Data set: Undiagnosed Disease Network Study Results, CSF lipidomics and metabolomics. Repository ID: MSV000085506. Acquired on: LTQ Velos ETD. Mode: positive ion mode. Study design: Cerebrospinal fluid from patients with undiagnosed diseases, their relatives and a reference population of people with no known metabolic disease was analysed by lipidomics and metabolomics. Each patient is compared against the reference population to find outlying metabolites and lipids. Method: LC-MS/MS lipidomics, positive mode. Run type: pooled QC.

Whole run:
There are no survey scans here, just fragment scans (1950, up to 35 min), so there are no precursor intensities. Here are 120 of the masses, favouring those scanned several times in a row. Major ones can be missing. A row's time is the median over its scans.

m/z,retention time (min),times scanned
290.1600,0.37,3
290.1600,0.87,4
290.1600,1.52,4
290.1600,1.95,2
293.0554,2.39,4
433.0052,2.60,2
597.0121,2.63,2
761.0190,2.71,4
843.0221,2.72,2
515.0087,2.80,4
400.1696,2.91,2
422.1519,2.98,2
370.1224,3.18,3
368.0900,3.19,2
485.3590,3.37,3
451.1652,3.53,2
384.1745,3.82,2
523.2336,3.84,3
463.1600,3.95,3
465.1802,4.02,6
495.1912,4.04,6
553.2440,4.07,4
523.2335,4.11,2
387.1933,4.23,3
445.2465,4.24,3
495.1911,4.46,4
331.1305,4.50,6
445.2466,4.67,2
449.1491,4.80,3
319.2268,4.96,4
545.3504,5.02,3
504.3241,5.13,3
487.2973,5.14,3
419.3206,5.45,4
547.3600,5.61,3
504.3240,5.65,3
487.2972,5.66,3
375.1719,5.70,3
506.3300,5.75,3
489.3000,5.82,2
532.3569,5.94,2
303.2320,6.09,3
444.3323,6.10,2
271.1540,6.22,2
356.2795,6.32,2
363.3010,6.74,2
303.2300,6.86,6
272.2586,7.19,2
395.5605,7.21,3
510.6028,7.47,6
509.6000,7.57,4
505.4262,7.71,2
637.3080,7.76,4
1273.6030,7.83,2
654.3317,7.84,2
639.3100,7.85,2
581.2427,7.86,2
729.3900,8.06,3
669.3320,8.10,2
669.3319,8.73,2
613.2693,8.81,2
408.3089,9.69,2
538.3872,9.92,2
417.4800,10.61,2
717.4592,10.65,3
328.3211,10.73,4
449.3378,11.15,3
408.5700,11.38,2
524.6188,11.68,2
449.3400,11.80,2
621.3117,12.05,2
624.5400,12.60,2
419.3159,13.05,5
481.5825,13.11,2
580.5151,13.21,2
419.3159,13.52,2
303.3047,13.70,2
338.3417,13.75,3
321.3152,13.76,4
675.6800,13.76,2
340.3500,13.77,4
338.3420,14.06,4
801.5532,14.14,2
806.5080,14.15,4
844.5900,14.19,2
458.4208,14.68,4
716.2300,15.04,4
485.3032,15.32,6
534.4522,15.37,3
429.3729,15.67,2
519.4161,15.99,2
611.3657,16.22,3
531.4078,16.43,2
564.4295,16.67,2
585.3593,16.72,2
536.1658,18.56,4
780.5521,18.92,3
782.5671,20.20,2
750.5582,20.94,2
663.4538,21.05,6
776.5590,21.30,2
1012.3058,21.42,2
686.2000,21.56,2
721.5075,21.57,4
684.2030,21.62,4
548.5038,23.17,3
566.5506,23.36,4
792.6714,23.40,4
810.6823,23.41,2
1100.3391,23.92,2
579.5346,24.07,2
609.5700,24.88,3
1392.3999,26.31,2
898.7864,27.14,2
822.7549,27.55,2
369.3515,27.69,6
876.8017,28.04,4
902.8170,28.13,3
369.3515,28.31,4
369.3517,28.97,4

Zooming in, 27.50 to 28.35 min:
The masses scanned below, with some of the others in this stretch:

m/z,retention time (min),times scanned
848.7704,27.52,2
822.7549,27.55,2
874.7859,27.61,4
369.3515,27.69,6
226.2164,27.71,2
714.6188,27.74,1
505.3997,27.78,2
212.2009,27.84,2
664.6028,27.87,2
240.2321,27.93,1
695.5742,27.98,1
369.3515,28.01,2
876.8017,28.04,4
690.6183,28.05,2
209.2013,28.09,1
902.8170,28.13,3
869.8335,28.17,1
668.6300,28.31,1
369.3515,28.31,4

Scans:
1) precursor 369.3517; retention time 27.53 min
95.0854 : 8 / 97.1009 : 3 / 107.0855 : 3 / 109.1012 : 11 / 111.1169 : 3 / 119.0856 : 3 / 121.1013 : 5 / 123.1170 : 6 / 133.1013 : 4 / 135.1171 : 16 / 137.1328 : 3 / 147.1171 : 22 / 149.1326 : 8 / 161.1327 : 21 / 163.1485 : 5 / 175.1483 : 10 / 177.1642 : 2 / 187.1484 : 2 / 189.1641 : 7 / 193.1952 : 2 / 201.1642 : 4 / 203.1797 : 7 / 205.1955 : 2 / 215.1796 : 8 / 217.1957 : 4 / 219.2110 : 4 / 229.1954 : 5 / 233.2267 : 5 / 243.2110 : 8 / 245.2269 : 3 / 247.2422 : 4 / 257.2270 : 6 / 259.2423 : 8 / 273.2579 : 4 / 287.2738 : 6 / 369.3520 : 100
The ion is C27H45+. Class: Steroids and steroid derivatives.
Peak assignments:
- 369.3520 C27H45+ precursor
- 287.2738 C21H35+ loss of C6H10
- 273.2579 C20H33+ loss of C7H12
- 259.2423 C19H31+ loss of C8H14
- 257.2270 C19H29+ loss of C8H16
- 247.2422 C18H31+ loss of C9H14
- 245.2269 C18H29+ loss of C9H16
- 243.2110 C18H27+ loss of C9H18
- 233.2267 C17H29+ loss of C10H16
- 229.1954 C17H25+ loss of C10H20
- 219.2110 C16H27+ loss of C11H18
- 217.1957 C16H25+ loss of C11H20
- 215.1796 C16H23+ loss of C11H22
- 205.1955 C15H25+ loss of C12H20
- 203.1797 C15H23+ loss of C12H22
- 201.1642 C15H21+ loss of C12H24
- 193.1952 C14H25+ loss of C13H20
- 189.1641 C14H21+ loss of C13H24
- 187.1484 C14H19+ loss of C13H26
- 177.1642 C13H21+ loss of C14H24
- 175.1483 C13H19+ loss of C14H26
- 163.1485 C12H19+
- 161.1327 C12H17+
- 149.1326 C11H17+
- 147.1171 C11H15+
- 137.1328 C10H17+
- 135.1171 C10H15+
- 133.1013 C10H13+
- 123.1170 C9H15+
- 121.1013 C9H13+
- 119.0856 C9H11+
- 111.1169 C8H15+
- 109.1012 C8H13+
- 107.0855 C8H11+
- 97.1009 C7H13+
- 95.0854 C7H11+

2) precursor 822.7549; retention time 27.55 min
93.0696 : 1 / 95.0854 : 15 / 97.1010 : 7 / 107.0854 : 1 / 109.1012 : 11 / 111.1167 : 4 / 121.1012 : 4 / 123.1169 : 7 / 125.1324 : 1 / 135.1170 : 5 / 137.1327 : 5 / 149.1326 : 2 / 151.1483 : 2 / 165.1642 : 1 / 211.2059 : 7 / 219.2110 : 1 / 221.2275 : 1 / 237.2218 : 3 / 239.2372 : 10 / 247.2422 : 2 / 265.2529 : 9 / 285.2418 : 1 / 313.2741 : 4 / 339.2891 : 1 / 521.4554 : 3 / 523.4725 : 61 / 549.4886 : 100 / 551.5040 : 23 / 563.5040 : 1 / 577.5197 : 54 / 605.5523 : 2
Lipid: TG 48:1 (C51H96O6, [M+NH4]+).
Peak assignments:
- 577.5197 C37H69O4+
- 551.5040 C35H67O4+
- 549.4886 C35H65O4+
- 523.4725 C33H63O4+
- 265.2529 C18H33O+
- 239.2372 C16H31O+
- 211.2059 C14H27O+
- 137.1327 C10H17+
- 135.1170 C10H15+
- 123.1169 C9H15+
- 121.1012 C9H13+
- 109.1012 C8H13+
- 97.1010 C7H13+
- 95.0854 C7H11+

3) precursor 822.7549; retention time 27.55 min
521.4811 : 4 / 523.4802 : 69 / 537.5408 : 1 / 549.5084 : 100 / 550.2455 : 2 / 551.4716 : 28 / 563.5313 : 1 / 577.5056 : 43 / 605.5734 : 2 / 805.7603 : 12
The ion is C51H100NO6+.

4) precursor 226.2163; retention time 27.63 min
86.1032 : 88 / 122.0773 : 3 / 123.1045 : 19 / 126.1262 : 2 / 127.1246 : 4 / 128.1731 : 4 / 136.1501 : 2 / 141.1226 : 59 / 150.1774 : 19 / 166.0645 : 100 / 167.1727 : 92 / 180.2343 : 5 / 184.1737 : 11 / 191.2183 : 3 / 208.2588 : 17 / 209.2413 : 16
Tentative composition C14H28NO+. A better scan would help confirm this.

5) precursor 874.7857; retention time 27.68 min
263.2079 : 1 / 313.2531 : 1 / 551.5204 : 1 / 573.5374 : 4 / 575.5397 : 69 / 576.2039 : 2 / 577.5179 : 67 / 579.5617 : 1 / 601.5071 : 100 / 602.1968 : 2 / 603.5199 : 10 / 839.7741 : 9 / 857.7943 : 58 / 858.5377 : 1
The ion is C55H104NO6+.
Peak assignments:
- 601.5071 C38H67NO4+•
- 577.5179 C37H69O4+
- 575.5397 C38H71O3+

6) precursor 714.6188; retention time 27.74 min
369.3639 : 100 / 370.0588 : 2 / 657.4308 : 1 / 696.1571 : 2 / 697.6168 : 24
Tentative composition C49H80NO2+. A better scan would help confirm this. Much of the strong signal is not assigned to this ion.

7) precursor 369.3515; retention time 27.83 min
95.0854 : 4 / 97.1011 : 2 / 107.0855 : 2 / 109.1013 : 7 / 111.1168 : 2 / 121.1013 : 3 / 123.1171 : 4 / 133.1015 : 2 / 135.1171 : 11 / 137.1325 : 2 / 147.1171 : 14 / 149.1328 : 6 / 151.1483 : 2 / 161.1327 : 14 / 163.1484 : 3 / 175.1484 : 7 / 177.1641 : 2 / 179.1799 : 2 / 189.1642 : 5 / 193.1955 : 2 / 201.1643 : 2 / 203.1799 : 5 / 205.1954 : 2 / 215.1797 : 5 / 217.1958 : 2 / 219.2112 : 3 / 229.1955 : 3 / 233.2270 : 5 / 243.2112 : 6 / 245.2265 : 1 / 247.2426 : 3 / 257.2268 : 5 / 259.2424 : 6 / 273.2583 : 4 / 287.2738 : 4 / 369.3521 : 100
The ion is C27H45+.
Peak assignments:
- 369.3521 C27H45+ precursor
- 287.2738 C21H35+ loss of C6H10
- 273.2583 C20H33+ loss of C7H12
- 259.2424 C19H31+ loss of C8H14
- 257.2268 C19H29+ loss of C8H16
- 247.2426 C18H31+ loss of C9H14
- 245.2265 C18H29+ loss of C9H16
- 243.2112 C18H27+ loss of C9H18
- 233.2270 C17H29+ loss of C10H16
- 229.1955 C17H25+ loss of C10H20
- 219.2112 C16H27+ loss of C11H18
- 217.1958 C16H25+ loss of C11H20
- 215.1797 C16H23+ loss of C11H22
- 205.1954 C15H25+ loss of C12H20
- 203.1799 C15H23+ loss of C12H22
- 201.1643 C15H21+ loss of C12H24
- 193.1955 C14H25+ loss of C13H20
- 189.1642 C14H21+ loss of C13H24
- 179.1799 C13H23+ loss of C14H22
- 177.1641 C13H21+ loss of C14H24
- 175.1484 C13H19+ loss of C14H26
- 163.1484 C12H19+
- 161.1327 C12H17+
- 151.1483 C11H19+
- 149.1328 C11H17+
- 147.1171 C11H15+
- 137.1325 C10H17+
- 135.1171 C10H15+
- 133.1015 C10H13+
- 123.1171 C9H15+
- 121.1013 C9H13+
- 111.1168 C8H15+
- 109.1013 C8H13+
- 107.0855 C8H11+
- 97.1011 C7H13+
- 95.0854 C7H11+

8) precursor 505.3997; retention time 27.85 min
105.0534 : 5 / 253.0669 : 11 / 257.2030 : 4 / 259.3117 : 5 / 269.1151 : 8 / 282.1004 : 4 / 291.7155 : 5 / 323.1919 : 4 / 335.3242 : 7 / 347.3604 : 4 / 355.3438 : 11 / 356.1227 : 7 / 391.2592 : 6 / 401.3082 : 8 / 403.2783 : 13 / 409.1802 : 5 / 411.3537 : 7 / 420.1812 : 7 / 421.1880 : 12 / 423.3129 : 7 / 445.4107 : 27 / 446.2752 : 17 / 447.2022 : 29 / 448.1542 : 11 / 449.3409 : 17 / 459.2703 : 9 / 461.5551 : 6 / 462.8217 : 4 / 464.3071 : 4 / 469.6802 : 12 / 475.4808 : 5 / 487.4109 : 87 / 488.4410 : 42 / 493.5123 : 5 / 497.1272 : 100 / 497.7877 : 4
Tentative composition C30H53N2O4+. A better scan would help confirm this.

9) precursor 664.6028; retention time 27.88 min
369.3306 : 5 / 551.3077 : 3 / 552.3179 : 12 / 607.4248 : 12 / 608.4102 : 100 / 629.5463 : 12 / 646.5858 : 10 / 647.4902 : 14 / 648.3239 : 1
Tentative composition C45H78NO2+. Much of the strong signal is not assigned to this ion.

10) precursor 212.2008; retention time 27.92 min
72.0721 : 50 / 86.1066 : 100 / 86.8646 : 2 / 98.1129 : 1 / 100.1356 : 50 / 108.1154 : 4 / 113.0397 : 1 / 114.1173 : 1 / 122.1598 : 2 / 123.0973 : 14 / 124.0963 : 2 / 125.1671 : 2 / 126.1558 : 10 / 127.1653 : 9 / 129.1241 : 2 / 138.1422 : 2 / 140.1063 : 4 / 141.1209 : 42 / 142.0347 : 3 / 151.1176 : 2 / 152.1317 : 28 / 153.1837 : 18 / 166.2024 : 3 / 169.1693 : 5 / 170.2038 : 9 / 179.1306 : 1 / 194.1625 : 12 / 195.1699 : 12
Tentative composition C13H26NO+. Much of the strong signal is not assigned to this ion.

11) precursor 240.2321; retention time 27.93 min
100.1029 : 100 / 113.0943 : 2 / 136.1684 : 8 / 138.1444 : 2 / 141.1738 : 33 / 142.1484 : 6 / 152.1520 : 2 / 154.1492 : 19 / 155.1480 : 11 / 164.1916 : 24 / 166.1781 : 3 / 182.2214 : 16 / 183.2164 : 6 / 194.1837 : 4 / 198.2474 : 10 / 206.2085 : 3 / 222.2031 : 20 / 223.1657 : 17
Tentative composition C15H30NO+. A better scan would help confirm this.

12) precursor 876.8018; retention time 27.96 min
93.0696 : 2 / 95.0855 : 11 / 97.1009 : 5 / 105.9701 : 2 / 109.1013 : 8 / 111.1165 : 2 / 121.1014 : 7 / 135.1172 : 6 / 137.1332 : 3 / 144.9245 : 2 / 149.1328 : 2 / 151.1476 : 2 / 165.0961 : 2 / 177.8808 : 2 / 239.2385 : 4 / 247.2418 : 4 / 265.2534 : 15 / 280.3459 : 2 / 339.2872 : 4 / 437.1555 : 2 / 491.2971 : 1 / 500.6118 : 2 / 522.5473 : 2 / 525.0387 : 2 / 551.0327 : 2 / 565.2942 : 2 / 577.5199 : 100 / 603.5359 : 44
triacylglycerol; TG 52:2; C55H102O6; [M+NH4]+. Only the total of carbons and double bonds is known.
Peak assignments:
- 603.5359 C39H71O4+
- 577.5199 C37H69O4+
- 265.2534 C18H33O+
- 247.2418 C18H31+
- 135.1172 C10H15+
- 121.1014 C9H13+
- 109.1013 C8H13+
- 97.1009 C7H13+
- 95.0855 C7H11+

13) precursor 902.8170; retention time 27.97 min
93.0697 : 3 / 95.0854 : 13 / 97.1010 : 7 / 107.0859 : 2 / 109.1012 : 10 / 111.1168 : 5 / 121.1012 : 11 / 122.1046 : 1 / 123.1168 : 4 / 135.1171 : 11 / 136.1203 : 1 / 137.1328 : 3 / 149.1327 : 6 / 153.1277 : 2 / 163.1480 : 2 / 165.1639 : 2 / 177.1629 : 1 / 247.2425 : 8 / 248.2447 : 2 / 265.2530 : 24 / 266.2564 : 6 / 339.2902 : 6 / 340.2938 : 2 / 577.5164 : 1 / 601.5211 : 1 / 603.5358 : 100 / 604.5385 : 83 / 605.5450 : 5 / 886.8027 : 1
triacylglycerol; TG 54:3; C57H104O6; [M+NH4]+. Sum composition; the individual chains are not resolved.
Peak assignments:
- 603.5358 C39H71O4+
- 339.2902 C21H39O3+
- 265.2530 C18H33O+
- 247.2425 C18H31+
- 149.1327 C11H17+
- 135.1171 C10H15+
- 121.1012 C9H13+
- 111.1168 C8H15+
- 109.1012 C8H13+
- 97.1010 C7H13+
- 95.0854 C7H11+

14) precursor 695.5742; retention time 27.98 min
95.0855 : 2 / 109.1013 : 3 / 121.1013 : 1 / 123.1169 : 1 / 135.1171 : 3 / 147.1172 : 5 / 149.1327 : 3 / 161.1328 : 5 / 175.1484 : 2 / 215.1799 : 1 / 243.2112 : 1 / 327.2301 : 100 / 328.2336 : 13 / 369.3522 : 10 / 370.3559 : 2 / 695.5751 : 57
Probably CE 20:4, C47H76O2, as [M+Na]+.
Peak assignments:
- 695.5751 C47H76NaO2+ precursor
- 369.3522 C27H45+
- 327.2301 C20H32NaO2+
- 161.1328 C12H17+
- 147.1172 C11H15+

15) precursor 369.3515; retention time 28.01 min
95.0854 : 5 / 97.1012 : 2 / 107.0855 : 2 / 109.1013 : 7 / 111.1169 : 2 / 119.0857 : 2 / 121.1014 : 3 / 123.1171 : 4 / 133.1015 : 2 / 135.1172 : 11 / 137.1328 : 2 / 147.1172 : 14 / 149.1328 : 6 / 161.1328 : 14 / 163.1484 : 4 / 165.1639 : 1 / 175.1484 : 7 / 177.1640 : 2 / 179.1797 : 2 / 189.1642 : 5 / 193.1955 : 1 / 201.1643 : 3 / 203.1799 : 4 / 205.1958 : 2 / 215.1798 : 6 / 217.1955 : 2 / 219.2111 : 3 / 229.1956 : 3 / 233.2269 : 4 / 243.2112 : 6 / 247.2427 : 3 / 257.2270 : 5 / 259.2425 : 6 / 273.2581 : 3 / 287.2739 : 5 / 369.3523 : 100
The ion is C27H45+.
Peak assignments:
- 369.3523 C27H45+ precursor
- 287.2739 C21H35+ loss of C6H10
- 273.2581 C20H33+ loss of C7H12
- 259.2425 C19H31+ loss of C8H14
- 257.2270 C19H29+ loss of C8H16
- 247.2427 C18H31+ loss of C9H14
- 243.2112 C18H27+ loss of C9H18
- 233.2269 C17H29+ loss of C10H16
- 229.1956 C17H25+ loss of C10H20
- 219.2111 C16H27+ loss of C11H18
- 217.1955 C16H25+ loss of C11H20
- 215.1798 C16H23+ loss of C11H22
- 205.1958 C15H25+ loss of C12H20
- 203.1799 C15H23+ loss of C12H22
- 201.1643 C15H21+ loss of C12H24
- 193.1955 C14H25+ loss of C13H20
- 189.1642 C14H21+ loss of C13H24
- 179.1797 C13H23+ loss of C14H22
- 177.1640 C13H21+ loss of C14H24
- 175.1484 C13H19+ loss of C14H26
- 165.1639 C12H21+
- 163.1484 C12H19+
- 161.1328 C12H17+
- 149.1328 C11H17+
- 147.1172 C11H15+
- 137.1328 C10H17+
- 135.1172 C10H15+
- 133.1015 C10H13+
- 123.1171 C9H15+
- 121.1014 C9H13+
- 119.0857 C9H11+
- 111.1169 C8H15+
- 109.1013 C8H13+
- 107.0855 C8H11+
- 97.1012 C7H13+
- 95.0854 C7H11+

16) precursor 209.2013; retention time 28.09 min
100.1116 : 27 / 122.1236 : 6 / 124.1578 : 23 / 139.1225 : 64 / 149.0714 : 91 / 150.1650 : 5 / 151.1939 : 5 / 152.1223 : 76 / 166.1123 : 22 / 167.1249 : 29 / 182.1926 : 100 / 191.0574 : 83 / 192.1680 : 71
The ion is C13H25N2+. A better scan would help confirm this.

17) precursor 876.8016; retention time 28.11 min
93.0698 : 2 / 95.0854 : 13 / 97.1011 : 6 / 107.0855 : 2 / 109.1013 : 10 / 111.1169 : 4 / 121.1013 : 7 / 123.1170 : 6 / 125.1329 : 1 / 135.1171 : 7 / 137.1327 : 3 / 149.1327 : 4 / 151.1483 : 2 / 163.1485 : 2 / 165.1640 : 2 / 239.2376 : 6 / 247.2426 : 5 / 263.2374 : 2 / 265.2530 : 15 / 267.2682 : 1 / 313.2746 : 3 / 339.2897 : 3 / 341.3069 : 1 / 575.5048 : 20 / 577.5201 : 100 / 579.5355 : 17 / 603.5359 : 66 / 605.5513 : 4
Level 3: TG 52:2 | C55H102O6 | [M+NH4]+.
Peak assignments:
- 603.5359 C39H71O4+
- 579.5355 C37H71O4+
- 577.5201 C37H69O4+
- 575.5048 C37H67O4+
- 265.2530 C18H33O+
- 247.2426 C18H31+
- 239.2376 C16H31O+
- 135.1171 C10H15+
- 123.1170 C9H15+
- 121.1013 C9H13+
- 109.1013 C8H13+
- 97.1011 C7H13+
- 95.0854 C7H11+

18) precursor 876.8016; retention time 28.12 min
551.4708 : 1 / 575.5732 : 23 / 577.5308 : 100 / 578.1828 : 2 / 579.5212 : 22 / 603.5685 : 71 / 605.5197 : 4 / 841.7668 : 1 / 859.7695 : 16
The ion is C55H106NO6+. A better scan would help confirm this.

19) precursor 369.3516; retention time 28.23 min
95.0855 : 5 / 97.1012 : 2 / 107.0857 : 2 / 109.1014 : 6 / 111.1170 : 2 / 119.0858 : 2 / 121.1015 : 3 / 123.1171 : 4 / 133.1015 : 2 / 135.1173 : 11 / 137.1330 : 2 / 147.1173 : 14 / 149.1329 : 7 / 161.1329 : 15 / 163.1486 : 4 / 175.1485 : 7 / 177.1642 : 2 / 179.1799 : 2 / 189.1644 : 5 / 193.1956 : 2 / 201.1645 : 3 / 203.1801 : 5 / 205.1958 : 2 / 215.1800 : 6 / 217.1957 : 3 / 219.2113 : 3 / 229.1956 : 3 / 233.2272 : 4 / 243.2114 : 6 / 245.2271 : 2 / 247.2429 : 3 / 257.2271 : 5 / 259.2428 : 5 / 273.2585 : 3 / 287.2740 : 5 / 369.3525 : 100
The ion is C27H45+.
Peak assignments:
- 369.3525 C27H45+ precursor
- 287.2740 C21H35+ loss of C6H10
- 273.2585 C20H33+ loss of C7H12
- 259.2428 C19H31+ loss of C8H14
- 257.2271 C19H29+ loss of C8H16
- 247.2429 C18H31+ loss of C9H14
- 245.2271 C18H29+ loss of C9H16
- 243.2114 C18H27+ loss of C9H18
- 233.2272 C17H29+ loss of C10H16
- 229.1956 C17H25+ loss of C10H20
- 219.2113 C16H27+ loss of C11H18
- 217.1957 C16H25+ loss of C11H20
- 215.1800 C16H23+ loss of C11H22
- 205.1958 C15H25+ loss of C12H20
- 203.1801 C15H23+ loss of C12H22
- 201.1645 C15H21+ loss of C12H24
- 193.1956 C14H25+ loss of C13H20
- 189.1644 C14H21+ loss of C13H24
- 179.1799 C13H23+ loss of C14H22
- 177.1642 C13H21+ loss of C14H24
- 175.1485 C13H19+ loss of C14H26
- 163.1486 C12H19+
- 161.1329 C12H17+
- 149.1329 C11H17+
- 147.1173 C11H15+
- 137.1330 C10H17+
- 135.1173 C10H15+
- 133.1015 C10H13+
- 123.1171 C9H15+
- 121.1015 C9H13+
- 119.0858 C9H11+
- 111.1170 C8H15+
- 109.1014 C8H13+
- 107.0857 C8H11+
- 97.1012 C7H13+
- 95.0855 C7H11+

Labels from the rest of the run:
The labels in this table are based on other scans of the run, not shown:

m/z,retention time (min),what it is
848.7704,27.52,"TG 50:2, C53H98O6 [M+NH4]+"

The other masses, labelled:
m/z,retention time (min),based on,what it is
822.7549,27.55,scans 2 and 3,"TG 48:1, C51H96O6 [M+NH4]+"
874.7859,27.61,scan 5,C55H104NO6+
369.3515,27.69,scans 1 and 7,C27H45+
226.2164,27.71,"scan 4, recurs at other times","tentatively C14H28NO+ (perhaps background, or a peak's tail)"
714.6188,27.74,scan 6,tentatively C49H80NO2+ (the spectrum may be mixed)
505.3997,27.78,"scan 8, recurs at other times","tentatively C30H53N2O4+ (perhaps background, or a peak's tail)"
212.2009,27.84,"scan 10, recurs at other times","tentatively C13H26NO+ (the spectrum may be mixed) (perhaps background, or a peak's tail)"
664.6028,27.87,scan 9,tentatively C45H78NO2+ (the spectrum may be mixed)
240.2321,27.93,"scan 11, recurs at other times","tentatively C15H30NO+ (perhaps background, or a peak's tail)"
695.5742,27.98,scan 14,"likely CE 20:4, C47H76O2 [M+Na]+"
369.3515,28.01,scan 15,C27H45+
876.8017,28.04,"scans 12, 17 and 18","TG 52:2, C55H102O6 [M+NH4]+"
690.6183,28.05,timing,probably [M+NH4]+ of the molecule that gives 695.5742 (likely CE 20:4)
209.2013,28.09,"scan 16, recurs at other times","probably C13H25N2+ (perhaps background, or a peak's tail)"
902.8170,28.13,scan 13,"TG 54:3, C57H104O6 [M+NH4]+"
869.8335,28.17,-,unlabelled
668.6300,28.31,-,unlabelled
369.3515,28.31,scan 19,C27H45+

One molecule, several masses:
- At 27.98 min, 2 masses probably come from one molecule, likely CE 20:4 (C47H76O2): 695.5742 [M+Na]+ and 690.6183 [M+NH4]+.